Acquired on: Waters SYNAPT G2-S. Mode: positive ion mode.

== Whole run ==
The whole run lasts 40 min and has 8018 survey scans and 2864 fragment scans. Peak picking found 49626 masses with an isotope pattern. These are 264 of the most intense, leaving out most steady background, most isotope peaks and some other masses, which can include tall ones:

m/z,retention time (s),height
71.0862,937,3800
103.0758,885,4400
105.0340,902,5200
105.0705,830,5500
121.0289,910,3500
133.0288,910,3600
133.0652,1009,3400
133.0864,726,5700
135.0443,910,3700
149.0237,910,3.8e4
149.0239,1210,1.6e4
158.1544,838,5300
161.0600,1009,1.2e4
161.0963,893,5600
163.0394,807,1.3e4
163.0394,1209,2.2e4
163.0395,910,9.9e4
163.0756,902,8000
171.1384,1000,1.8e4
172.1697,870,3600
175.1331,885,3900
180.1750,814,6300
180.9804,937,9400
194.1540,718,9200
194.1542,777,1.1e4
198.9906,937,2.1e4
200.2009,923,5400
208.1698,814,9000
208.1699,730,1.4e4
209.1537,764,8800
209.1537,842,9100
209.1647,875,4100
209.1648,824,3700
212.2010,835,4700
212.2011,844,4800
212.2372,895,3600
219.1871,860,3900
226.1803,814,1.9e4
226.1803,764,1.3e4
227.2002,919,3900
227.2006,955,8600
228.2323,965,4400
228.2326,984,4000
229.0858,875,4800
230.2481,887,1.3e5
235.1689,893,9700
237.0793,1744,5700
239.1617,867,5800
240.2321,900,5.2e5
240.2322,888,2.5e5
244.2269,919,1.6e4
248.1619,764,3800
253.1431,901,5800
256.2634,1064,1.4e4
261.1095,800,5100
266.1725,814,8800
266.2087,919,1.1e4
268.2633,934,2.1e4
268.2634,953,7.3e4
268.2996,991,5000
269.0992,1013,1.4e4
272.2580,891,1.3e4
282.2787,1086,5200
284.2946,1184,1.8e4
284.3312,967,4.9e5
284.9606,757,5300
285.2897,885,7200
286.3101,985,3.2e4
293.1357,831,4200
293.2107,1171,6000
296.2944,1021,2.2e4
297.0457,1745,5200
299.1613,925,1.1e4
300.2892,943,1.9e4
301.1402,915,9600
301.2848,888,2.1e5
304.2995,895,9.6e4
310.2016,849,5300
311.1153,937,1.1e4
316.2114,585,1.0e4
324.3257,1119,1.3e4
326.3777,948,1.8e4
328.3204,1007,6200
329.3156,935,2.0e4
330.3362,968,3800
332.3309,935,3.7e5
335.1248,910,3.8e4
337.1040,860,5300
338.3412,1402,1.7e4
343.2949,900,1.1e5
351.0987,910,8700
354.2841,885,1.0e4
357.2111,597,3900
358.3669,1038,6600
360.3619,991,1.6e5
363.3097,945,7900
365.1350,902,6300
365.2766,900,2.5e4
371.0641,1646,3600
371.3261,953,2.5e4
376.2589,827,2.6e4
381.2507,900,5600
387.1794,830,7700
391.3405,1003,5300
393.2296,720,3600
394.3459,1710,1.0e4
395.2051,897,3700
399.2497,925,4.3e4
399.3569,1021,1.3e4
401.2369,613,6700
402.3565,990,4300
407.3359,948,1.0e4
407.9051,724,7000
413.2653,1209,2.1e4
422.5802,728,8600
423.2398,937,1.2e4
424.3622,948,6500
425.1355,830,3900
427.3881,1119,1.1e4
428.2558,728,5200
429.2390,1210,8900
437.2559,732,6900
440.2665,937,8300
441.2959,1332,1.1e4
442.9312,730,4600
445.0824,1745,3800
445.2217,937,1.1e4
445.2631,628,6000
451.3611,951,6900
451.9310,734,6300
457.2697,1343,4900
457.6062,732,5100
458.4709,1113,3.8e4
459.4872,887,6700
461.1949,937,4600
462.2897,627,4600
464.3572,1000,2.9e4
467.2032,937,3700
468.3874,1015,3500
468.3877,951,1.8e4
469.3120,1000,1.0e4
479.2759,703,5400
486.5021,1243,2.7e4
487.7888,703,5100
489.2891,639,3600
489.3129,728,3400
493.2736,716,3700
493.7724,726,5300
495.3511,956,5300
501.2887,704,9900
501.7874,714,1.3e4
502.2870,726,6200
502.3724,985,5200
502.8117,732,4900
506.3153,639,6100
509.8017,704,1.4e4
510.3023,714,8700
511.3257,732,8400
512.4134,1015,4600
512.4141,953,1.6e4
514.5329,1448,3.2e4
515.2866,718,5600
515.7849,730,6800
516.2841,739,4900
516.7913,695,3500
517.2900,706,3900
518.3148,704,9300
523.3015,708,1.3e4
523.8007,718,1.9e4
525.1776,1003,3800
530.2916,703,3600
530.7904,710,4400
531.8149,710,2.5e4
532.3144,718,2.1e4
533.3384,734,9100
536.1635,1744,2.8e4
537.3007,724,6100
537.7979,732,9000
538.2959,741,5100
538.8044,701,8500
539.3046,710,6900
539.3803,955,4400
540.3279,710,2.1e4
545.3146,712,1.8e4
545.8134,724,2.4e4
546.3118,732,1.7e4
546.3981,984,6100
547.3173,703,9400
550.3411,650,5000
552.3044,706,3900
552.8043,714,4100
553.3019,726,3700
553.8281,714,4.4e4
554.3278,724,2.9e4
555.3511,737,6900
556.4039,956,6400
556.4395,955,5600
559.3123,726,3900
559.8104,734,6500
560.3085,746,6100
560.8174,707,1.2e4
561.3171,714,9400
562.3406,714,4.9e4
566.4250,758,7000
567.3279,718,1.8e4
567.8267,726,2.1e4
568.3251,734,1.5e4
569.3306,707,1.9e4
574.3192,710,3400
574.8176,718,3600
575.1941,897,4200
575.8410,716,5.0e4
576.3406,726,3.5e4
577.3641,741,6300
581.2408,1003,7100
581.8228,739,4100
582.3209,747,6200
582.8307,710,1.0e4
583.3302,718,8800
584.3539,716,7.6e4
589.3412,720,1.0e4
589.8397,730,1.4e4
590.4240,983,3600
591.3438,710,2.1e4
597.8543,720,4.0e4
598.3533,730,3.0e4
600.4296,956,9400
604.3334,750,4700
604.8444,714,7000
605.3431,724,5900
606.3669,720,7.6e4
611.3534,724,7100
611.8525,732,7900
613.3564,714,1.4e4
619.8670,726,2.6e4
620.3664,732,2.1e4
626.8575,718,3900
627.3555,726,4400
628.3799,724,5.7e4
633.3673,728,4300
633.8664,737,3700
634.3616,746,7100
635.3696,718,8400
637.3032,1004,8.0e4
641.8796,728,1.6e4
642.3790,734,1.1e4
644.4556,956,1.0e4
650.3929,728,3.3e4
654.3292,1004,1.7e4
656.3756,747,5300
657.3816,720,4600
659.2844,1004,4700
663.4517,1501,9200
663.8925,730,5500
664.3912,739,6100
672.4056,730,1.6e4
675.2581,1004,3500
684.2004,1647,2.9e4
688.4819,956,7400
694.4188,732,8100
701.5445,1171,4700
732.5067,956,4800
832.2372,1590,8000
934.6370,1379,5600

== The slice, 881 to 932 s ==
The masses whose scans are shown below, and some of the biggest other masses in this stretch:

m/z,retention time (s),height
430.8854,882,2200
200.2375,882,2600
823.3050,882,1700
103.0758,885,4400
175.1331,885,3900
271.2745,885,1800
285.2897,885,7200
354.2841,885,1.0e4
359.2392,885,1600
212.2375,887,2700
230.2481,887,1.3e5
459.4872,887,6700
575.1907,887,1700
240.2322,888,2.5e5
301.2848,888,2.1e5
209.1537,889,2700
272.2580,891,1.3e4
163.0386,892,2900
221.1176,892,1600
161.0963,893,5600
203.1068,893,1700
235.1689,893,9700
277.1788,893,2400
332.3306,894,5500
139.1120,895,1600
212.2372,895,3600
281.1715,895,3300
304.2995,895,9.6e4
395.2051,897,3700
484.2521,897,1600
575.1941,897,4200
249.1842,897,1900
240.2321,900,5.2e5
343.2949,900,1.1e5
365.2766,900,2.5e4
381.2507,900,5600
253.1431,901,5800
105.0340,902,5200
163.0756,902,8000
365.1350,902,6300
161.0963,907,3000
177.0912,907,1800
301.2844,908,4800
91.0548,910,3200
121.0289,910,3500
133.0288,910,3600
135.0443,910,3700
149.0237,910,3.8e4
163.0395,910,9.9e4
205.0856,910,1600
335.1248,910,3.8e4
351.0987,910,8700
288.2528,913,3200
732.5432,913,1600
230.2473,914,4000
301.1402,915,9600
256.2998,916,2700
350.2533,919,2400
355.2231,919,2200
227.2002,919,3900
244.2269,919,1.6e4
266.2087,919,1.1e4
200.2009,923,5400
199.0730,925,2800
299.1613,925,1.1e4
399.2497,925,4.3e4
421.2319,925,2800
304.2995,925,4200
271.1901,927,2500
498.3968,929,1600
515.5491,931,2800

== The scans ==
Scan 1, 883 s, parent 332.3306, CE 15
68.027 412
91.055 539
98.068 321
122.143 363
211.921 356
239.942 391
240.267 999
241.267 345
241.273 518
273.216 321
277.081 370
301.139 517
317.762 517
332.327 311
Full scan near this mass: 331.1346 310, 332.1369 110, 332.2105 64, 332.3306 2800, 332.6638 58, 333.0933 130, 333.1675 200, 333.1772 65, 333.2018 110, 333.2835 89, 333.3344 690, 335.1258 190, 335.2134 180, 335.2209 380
[M]+ of C23H42N; probably Benzyl-dimethyl-tetradecylammonium, CCCCCCCCCCCCCC[N+](C)(C)Cc1ccccc1 or a near isomer. Some main peaks are unassigned, so the spectrum may be mixed.

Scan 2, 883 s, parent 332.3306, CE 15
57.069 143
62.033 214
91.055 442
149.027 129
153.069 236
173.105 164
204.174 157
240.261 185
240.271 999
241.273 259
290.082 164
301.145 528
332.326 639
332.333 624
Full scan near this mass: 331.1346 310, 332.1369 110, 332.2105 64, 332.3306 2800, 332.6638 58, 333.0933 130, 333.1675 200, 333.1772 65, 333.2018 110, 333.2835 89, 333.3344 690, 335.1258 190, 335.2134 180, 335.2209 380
Tentative composition C23H42N+. Some main peaks are unassigned, so the spectrum may be mixed.

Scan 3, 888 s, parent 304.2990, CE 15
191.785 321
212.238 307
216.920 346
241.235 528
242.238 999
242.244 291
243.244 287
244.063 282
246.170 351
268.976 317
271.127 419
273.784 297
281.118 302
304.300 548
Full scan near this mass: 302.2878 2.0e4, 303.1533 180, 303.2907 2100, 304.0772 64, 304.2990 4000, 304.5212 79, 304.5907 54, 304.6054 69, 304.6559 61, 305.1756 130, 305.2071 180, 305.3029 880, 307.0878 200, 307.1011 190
Composition C21H38N+; not identified further. This scan alone may not settle the call. Some main peaks are unassigned, so the spectrum may be mixed.

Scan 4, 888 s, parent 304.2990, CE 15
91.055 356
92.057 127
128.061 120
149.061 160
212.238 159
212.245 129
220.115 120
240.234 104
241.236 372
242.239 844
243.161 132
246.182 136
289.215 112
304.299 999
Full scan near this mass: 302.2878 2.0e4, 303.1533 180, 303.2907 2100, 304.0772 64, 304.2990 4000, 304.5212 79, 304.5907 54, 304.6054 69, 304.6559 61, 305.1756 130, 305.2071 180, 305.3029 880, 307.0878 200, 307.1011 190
Composition C21H38N+; not identified further. This scan alone may not settle the call. Some main peaks are unassigned, so the spectrum may be mixed.

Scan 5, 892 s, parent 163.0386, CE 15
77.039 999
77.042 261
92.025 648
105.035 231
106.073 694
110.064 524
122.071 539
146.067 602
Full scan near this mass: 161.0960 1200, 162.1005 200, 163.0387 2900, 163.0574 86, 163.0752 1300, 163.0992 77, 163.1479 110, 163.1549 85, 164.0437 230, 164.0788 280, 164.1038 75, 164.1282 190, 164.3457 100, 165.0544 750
Tentative composition C9H7O3+. Some main peaks are unassigned, so the spectrum may be mixed.

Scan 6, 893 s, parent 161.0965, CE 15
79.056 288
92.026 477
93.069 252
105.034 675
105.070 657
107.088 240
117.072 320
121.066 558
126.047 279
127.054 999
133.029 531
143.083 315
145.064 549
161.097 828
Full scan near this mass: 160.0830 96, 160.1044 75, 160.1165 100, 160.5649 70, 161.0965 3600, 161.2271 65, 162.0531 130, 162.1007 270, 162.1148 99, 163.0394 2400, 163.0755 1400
Tentative composition C11H13O+. Estimated probability 0.54.
Annotated peaks:
93.069: C7H9+
105.034: C7H5O+
105.070: C8H9+
127.054: C10H7+
145.064: C10H9O+
161.097: precursor

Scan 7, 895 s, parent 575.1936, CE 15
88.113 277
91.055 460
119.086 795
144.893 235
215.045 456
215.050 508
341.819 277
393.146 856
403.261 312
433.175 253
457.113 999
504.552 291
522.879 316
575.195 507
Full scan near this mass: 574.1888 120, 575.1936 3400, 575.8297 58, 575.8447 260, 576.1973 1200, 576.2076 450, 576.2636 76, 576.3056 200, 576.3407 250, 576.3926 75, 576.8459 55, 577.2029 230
Small ions: 88.113 C5H14N+. Formula: undetermined. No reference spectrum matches.

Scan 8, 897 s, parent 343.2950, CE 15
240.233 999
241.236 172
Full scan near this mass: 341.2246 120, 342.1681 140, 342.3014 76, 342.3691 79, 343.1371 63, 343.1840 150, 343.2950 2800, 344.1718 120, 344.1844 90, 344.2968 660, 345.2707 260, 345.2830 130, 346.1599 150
Composition C19H39N2O3+; not identified further. Estimated probability 1.00.
Annotated peaks:
240.233: C15H30NO+

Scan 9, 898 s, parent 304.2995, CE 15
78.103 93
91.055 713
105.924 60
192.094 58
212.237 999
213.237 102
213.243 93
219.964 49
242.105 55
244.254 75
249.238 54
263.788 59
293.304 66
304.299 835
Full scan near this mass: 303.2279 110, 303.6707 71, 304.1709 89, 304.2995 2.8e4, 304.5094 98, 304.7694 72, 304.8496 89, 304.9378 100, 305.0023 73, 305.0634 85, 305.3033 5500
Tentatively Benzododecinium, CCCCCCCCCCCC[N+](C)(C)Cc1ccccc1 or a related isomer (C21H38N, [M]+). Estimated probability 0.62. Likely class: Benzene and substituted derivatives.
Annotated peaks:
91.055: C7H7+
212.237: C14H30N+
304.299: precursor

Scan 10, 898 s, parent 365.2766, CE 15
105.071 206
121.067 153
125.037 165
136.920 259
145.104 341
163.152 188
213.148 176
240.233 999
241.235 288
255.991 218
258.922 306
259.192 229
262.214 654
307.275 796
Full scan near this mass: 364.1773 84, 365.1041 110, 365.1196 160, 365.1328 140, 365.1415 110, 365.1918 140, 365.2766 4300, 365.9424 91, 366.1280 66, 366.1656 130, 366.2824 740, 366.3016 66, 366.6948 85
Appears at about the same time as scan 8, and together they fit one molecule, C19H38N2O3, as [M+H]+ there and [M+Na]+ here. Lauramidopropyl betaine, CCCCCCCCCCCC(=O)NCCC[N+](C)(C)CC(=O)[O-] or a close isomer (C19H38N2O3, [M+Na]+). Estimated probability 1.00.
Annotated peaks:
105.071: C8H9+
240.233: C15H30NO+
307.275: C19H35N2O+

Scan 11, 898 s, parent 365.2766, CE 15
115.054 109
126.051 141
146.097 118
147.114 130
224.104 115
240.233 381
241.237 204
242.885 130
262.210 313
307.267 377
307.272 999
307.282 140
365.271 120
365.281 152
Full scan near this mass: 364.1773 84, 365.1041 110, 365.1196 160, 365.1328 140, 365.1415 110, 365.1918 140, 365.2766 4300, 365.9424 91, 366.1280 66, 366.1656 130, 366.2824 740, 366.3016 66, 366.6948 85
Comes out with scan 8, and together they fit one molecule, C19H38N2O3, as [M+H]+ there and [M+Na]+ here. Tentatively Lauramidopropyl betaine, CCCCCCCCCCCC(=O)NCCC[N+](C)(C)CC(=O)[O-] or a related isomer (C19H38N2O3, [M+Na]+). Estimated probability 0.51.
Annotated peaks:
115.054: C9H7+
126.051: C4H9NNaO2+
146.097: C10H12N+
240.233: C15H30NO+
262.210: C15H29NNaO+
307.267: C17H36N2NaO+
Ranked candidates for C19H38N2O3 [M+Na]+:
0.32 Lauramidopropyl betaine, CCCCCCCCCCCC(=O)NCCC[N+](C)(C)CC(=O)[O-]
0.68 not listed

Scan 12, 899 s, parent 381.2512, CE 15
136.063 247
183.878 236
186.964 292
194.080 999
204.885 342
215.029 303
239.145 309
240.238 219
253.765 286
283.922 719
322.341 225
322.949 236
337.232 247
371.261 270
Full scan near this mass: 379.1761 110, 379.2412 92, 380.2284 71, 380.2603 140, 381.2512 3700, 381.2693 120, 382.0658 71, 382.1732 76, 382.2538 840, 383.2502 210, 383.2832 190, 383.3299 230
Comes out with scan 10, and together they fit one molecule, C19H38N2O3, as [M+Na]+ there and [M+K]+ here. So this ion is probably C19H38KN2O3+.

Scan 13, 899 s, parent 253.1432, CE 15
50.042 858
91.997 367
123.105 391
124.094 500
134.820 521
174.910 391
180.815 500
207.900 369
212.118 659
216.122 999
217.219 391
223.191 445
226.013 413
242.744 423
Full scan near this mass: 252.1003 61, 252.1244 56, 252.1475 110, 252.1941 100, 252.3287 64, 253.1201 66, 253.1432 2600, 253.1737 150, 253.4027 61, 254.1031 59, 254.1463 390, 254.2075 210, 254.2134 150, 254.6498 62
Formula: undetermined. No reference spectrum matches.

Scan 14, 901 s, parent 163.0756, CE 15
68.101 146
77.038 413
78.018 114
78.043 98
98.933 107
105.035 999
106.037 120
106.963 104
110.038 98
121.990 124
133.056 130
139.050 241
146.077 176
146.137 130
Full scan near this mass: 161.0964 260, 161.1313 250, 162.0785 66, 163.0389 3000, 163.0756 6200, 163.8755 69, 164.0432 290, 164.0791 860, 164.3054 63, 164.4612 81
Formula candidates: C10H11O2+ 0.17. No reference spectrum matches.

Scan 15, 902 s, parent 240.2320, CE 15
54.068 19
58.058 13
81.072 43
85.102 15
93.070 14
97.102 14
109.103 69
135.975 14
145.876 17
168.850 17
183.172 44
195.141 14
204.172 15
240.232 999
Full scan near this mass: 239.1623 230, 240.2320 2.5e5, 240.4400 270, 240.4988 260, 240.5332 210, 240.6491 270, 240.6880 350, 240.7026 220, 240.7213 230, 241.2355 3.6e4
Composition C15H30NO+; not identified further. May be an in-source fragment.

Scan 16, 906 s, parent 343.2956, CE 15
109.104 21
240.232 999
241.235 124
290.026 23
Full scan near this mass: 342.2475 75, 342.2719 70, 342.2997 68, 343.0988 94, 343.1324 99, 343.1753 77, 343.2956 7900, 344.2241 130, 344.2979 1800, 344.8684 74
Elutes with scan 10, and together they fit one molecule, C19H38N2O3, as [M+Na]+ there and [M+H]+ here. The ion is then C19H39N2O3+.
Annotated peaks:
240.232: C15H30NO+

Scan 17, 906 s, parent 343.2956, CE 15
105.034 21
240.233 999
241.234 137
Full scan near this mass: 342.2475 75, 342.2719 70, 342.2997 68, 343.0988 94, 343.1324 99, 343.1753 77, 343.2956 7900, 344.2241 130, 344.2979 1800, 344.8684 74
Appears at about the same time as scan 10, and together they fit one molecule, C19H38N2O3, as [M+Na]+ there and [M+H]+ here. The ion is then C19H39N2O3+.
Annotated peaks:
240.233: C15H30NO+

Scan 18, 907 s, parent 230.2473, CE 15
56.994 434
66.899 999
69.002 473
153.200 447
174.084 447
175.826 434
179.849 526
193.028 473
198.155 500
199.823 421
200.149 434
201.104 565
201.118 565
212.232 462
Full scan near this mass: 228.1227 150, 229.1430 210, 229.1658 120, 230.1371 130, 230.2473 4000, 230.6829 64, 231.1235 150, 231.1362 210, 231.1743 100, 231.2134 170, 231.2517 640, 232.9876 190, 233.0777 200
Tentative composition C14H32NO+. Some main peaks are unassigned, so the spectrum may be mixed.

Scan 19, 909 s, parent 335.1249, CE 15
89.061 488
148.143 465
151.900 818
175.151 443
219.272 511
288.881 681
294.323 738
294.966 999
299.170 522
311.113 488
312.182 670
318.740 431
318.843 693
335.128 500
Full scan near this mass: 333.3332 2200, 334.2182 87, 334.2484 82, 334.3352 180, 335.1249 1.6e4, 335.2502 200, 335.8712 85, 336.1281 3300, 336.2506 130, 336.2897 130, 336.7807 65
Small ions: 148.143 C6H18N3O+, 89.061 C4H9O2+. Often a marker: 89.061 (polyethylene glycol unit); isomers are possible. Formula: undetermined. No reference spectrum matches.

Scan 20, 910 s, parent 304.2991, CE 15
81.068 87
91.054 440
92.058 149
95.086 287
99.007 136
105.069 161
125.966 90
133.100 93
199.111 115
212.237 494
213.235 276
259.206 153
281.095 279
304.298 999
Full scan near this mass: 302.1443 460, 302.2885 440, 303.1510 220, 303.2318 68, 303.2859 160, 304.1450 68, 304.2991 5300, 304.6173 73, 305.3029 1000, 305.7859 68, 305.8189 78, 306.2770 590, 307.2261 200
Benzododecinium, CCCCCCCCCCCC[N+](C)(C)Cc1ccccc1 or a close isomer (C21H38N, [M]+). Estimated probability 0.95. Likely class: Benzene and substituted derivatives.
Annotated peaks:
81.068: C6H9+
91.054: C7H7+
95.086: C7H11+
105.069: C8H9+
133.100: C10H13+
212.237: C14H30N+
304.298: precursor
Ranked candidates:
0.44 Benzododecinium, CCCCCCCCCCCC[N+](C)(C)Cc1ccccc1 as [M]+
0.06 N-benzyltetradecan-1-amine, CCCCCCCCCCCCCCNCc1ccccc1 as [M+H]+
0.50 not listed

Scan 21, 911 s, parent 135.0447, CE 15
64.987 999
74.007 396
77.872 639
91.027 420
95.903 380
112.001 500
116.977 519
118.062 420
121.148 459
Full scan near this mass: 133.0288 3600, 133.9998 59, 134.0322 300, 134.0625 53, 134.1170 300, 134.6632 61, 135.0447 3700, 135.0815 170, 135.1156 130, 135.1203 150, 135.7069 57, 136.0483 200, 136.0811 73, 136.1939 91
Tentative composition C8H7O2+. May be an in-source fragment. Some main peaks are unassigned, so the spectrum may be mixed.

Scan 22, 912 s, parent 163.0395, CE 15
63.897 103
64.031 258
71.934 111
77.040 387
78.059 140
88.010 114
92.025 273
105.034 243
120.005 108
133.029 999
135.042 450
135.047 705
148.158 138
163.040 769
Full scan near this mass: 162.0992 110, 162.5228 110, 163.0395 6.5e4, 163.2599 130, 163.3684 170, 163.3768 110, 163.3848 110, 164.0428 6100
Mass differences fit CH2O to 133.029, C3H2O3 to 77.040. Formula: undetermined. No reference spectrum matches.

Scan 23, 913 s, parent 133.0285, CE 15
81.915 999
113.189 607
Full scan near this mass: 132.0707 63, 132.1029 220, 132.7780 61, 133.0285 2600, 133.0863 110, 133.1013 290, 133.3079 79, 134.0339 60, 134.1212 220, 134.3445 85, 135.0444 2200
Composition C8H5O2+; not identified further. May be an in-source fragment. Some main peaks are unassigned, so the spectrum may be mixed.

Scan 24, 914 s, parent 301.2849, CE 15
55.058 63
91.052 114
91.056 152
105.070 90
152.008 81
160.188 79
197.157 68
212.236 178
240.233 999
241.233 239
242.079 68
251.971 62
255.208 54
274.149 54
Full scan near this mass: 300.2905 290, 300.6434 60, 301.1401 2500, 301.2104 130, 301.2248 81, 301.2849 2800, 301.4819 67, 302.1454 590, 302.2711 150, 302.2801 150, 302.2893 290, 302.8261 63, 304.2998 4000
Tentative composition C17H37N2O2+. Estimated probability 0.57. The spectrum may be mixed.
Annotated peaks:
91.052: C2H7N2O2+
91.056: C7H7+
105.070: C8H9+
212.236: C14H30N+
240.233: C15H30NO+
Ranked candidates for C17H36N2O2 [M+H]+:
0.38 lauramidopropyl dimethylamine oxide, CCCCCCCCCCCC(=O)NCCC[N+](C)(C)[O-]
0.62 not listed

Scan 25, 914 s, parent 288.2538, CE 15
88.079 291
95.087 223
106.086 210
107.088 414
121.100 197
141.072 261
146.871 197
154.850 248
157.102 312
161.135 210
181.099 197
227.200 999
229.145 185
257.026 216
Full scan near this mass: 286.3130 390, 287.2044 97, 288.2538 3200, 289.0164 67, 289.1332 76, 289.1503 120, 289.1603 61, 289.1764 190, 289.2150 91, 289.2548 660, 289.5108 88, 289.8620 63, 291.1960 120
Tentatively Lauryl diethanolamide, CCCCCCCCCCCC(=O)N(CCO)CCO or a related isomer (C16H33NO3, [M+H]+). Some main peaks are unassigned, so the spectrum may be mixed.

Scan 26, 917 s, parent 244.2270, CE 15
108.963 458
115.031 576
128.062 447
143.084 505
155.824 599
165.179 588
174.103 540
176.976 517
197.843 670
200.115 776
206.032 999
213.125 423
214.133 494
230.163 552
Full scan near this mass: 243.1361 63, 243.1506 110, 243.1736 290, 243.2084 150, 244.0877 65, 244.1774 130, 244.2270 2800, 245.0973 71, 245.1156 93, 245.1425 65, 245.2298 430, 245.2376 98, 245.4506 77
Tentative composition C14H30NO2+. Some main peaks are unassigned, so the spectrum may be mixed.

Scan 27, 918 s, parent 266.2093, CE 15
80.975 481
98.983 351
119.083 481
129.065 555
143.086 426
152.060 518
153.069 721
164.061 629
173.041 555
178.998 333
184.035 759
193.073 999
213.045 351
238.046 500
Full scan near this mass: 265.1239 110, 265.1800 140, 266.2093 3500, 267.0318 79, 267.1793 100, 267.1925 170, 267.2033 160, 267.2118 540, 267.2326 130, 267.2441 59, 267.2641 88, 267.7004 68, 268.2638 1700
Appears at about the same time as scan 26, and together they fit one molecule, C14H29NO2, as [M+H]+ there and [M+Na]+ here. That would make the ion C14H29NNaO2+.

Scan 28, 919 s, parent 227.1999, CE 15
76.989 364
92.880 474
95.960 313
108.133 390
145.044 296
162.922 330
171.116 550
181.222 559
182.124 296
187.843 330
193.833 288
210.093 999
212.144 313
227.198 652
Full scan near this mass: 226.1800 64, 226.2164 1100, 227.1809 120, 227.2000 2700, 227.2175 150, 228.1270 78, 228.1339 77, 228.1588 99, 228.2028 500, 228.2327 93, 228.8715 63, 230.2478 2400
Comes out with scan 26, and the two masses fit one molecule, C14H29NO2, as [M+H]+ there and [M+H-NH3]+ here. So this ion is probably C14H27O2+.

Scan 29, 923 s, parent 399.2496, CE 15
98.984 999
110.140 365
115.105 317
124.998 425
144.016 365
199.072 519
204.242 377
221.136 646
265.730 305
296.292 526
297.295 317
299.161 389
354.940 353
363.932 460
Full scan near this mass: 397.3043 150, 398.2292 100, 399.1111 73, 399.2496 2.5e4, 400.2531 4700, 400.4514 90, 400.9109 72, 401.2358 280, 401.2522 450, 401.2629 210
Tentative composition C18H40O7P+. Some main peaks are unassigned, so the spectrum may be mixed.

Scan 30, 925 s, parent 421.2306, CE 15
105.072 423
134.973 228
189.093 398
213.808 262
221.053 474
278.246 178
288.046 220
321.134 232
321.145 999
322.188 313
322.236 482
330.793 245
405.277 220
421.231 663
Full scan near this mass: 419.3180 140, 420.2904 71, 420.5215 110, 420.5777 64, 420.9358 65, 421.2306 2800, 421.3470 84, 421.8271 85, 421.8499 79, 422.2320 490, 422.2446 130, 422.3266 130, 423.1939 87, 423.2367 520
Tentatively Tri(butoxyethyl)phosphate, CCCCOCCOP(=O)(OCCOCCCC)OCCOCCCC (C18H39O7P, [M+Na]+).

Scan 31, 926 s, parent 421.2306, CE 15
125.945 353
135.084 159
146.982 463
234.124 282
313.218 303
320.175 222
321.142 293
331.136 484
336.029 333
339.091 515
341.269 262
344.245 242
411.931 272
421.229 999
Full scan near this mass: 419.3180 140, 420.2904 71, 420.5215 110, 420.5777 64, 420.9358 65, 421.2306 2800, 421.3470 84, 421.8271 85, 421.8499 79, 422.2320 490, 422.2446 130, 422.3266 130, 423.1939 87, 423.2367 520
Tentative composition C18H39NaO7P+. Another ion of the same compound would help confirm this.

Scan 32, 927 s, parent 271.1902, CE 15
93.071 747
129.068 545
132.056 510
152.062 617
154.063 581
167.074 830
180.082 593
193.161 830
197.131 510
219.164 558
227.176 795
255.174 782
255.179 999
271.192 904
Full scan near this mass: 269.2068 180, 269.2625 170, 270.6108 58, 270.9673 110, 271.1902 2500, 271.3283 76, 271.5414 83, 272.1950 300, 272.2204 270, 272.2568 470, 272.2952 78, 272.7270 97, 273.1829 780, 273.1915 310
Small ions: 93.071 C7H9+. Formula: undetermined. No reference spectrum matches.

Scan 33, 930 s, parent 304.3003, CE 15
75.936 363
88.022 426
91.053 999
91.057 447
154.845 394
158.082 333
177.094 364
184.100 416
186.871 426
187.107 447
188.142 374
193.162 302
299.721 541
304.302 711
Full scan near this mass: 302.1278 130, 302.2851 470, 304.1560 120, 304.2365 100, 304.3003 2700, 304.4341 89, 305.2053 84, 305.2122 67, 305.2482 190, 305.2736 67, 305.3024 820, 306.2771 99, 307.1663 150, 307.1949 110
Tentative composition C21H38N+. This scan alone may not settle the call. Some main peaks are unassigned, so the spectrum may be mixed.

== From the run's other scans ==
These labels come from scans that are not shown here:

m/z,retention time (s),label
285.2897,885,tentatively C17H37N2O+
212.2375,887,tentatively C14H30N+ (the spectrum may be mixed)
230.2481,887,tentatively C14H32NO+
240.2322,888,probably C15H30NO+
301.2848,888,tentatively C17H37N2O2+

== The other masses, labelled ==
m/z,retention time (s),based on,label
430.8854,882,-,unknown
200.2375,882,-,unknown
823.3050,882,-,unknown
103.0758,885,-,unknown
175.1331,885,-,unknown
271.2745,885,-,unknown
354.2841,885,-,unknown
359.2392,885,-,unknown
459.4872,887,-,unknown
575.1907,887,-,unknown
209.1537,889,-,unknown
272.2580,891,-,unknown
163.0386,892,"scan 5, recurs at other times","tentatively C9H7O3+ (the spectrum may be mixed) (perhaps background, or a peak's tail)"
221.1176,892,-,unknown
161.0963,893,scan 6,tentatively C11H13O+
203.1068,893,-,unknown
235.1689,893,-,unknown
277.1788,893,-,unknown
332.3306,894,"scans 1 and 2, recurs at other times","likely Benzyl-dimethyl-tetradecylammonium or an isomer, C23H42N [M]+ (the spectrum may be mixed), usually a lab contaminant (perhaps background, or a peak's tail)"
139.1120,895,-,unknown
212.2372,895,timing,"probably an in-source fragment of the molecule that gives 304.2995 (Benzododecinium or an isomer), usually a lab contaminant"
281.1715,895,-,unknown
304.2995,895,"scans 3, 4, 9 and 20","Benzododecinium or an isomer, C21H38N [M]+, usually a lab contaminant"
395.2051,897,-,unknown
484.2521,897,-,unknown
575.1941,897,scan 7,unknown
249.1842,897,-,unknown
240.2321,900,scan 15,probably C15H30NO+
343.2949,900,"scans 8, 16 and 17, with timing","probably [M+H]+ of the molecule that gives 365.2766 (Lauramidopropyl betaine or an isomer), usually a lab contaminant"
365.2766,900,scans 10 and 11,"Lauramidopropyl betaine or an isomer, C19H38N2O3 [M+Na]+, usually a lab contaminant"
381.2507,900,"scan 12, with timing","probably [M+K]+ of the molecule that gives 365.2766 (Lauramidopropyl betaine or an isomer), usually a lab contaminant"
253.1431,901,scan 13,unknown
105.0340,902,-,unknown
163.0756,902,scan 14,unknown
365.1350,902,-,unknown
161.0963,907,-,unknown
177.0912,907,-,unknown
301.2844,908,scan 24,tentatively C17H37N2O2+ (the spectrum may be mixed)
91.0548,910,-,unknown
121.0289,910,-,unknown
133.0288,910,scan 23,probably C8H5O2+ (the spectrum may be mixed)
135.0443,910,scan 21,tentatively C8H7O2+ (the spectrum may be mixed)
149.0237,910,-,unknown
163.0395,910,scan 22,unknown
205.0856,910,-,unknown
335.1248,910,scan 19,unknown
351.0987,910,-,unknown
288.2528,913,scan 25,"tentatively Lauryl diethanolamide or an isomer, C16H33NO3 [M+H]+ (the spectrum may be mixed), usually a lab contaminant"
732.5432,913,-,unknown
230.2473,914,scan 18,tentatively C14H32NO+ (the spectrum may be mixed)
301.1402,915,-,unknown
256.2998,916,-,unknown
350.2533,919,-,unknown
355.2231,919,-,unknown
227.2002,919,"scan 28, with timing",probably [M+H-NH3]+ of the molecule that gives 244.2269 (tentatively C14H29NO2)
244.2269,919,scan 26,"tentatively C14H30NO2+ (the spectrum may be mixed), which with 266.2087 and 227.2002 fits [M+H]+ of C14H29NO2"
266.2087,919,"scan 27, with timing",probably [M+Na]+ of the molecule that gives 244.2269 (tentatively C14H29NO2)
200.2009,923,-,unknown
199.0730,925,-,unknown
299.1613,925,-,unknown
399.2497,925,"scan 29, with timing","probably [M+H]+ of the molecule that gives 421.2319 (tentatively Tri(butoxyethyl)phosphate), usually a lab contaminant"
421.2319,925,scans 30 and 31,"tentatively Tri(butoxyethyl)phosphate, C18H39O7P [M+Na]+, usually a lab contaminant"
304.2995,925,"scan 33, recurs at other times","tentatively C21H38N+ (the spectrum may be mixed) (perhaps background, or a peak's tail)"
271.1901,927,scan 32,unknown
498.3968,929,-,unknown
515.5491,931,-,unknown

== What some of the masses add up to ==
- At 895 s, 2 masses probably come from one molecule, Benzododecinium or an isomer (C21H38N), usually a lab contaminant: 304.2995 [M]+ and 212.2372 fragment.
- At 900 s, 3 masses probably come from one molecule, Lauramidopropyl betaine or an isomer (C19H38N2O3), usually a lab contaminant: 365.2766 [M+Na]+, 343.2949 [M+H]+ and 381.2507 [M+K]+.
- At 919 s, 3 masses probably come from one molecule, C14H29NO2: 244.2269 [M+H]+, 266.2087 [M+Na]+ and 227.2002 [M+H-NH3]+.
- At 925 s, 2 masses probably come from one molecule, tentatively Tri(butoxyethyl)phosphate (C18H39O7P), usually a lab contaminant: 421.2319 [M+Na]+ and 399.2497 [M+H]+.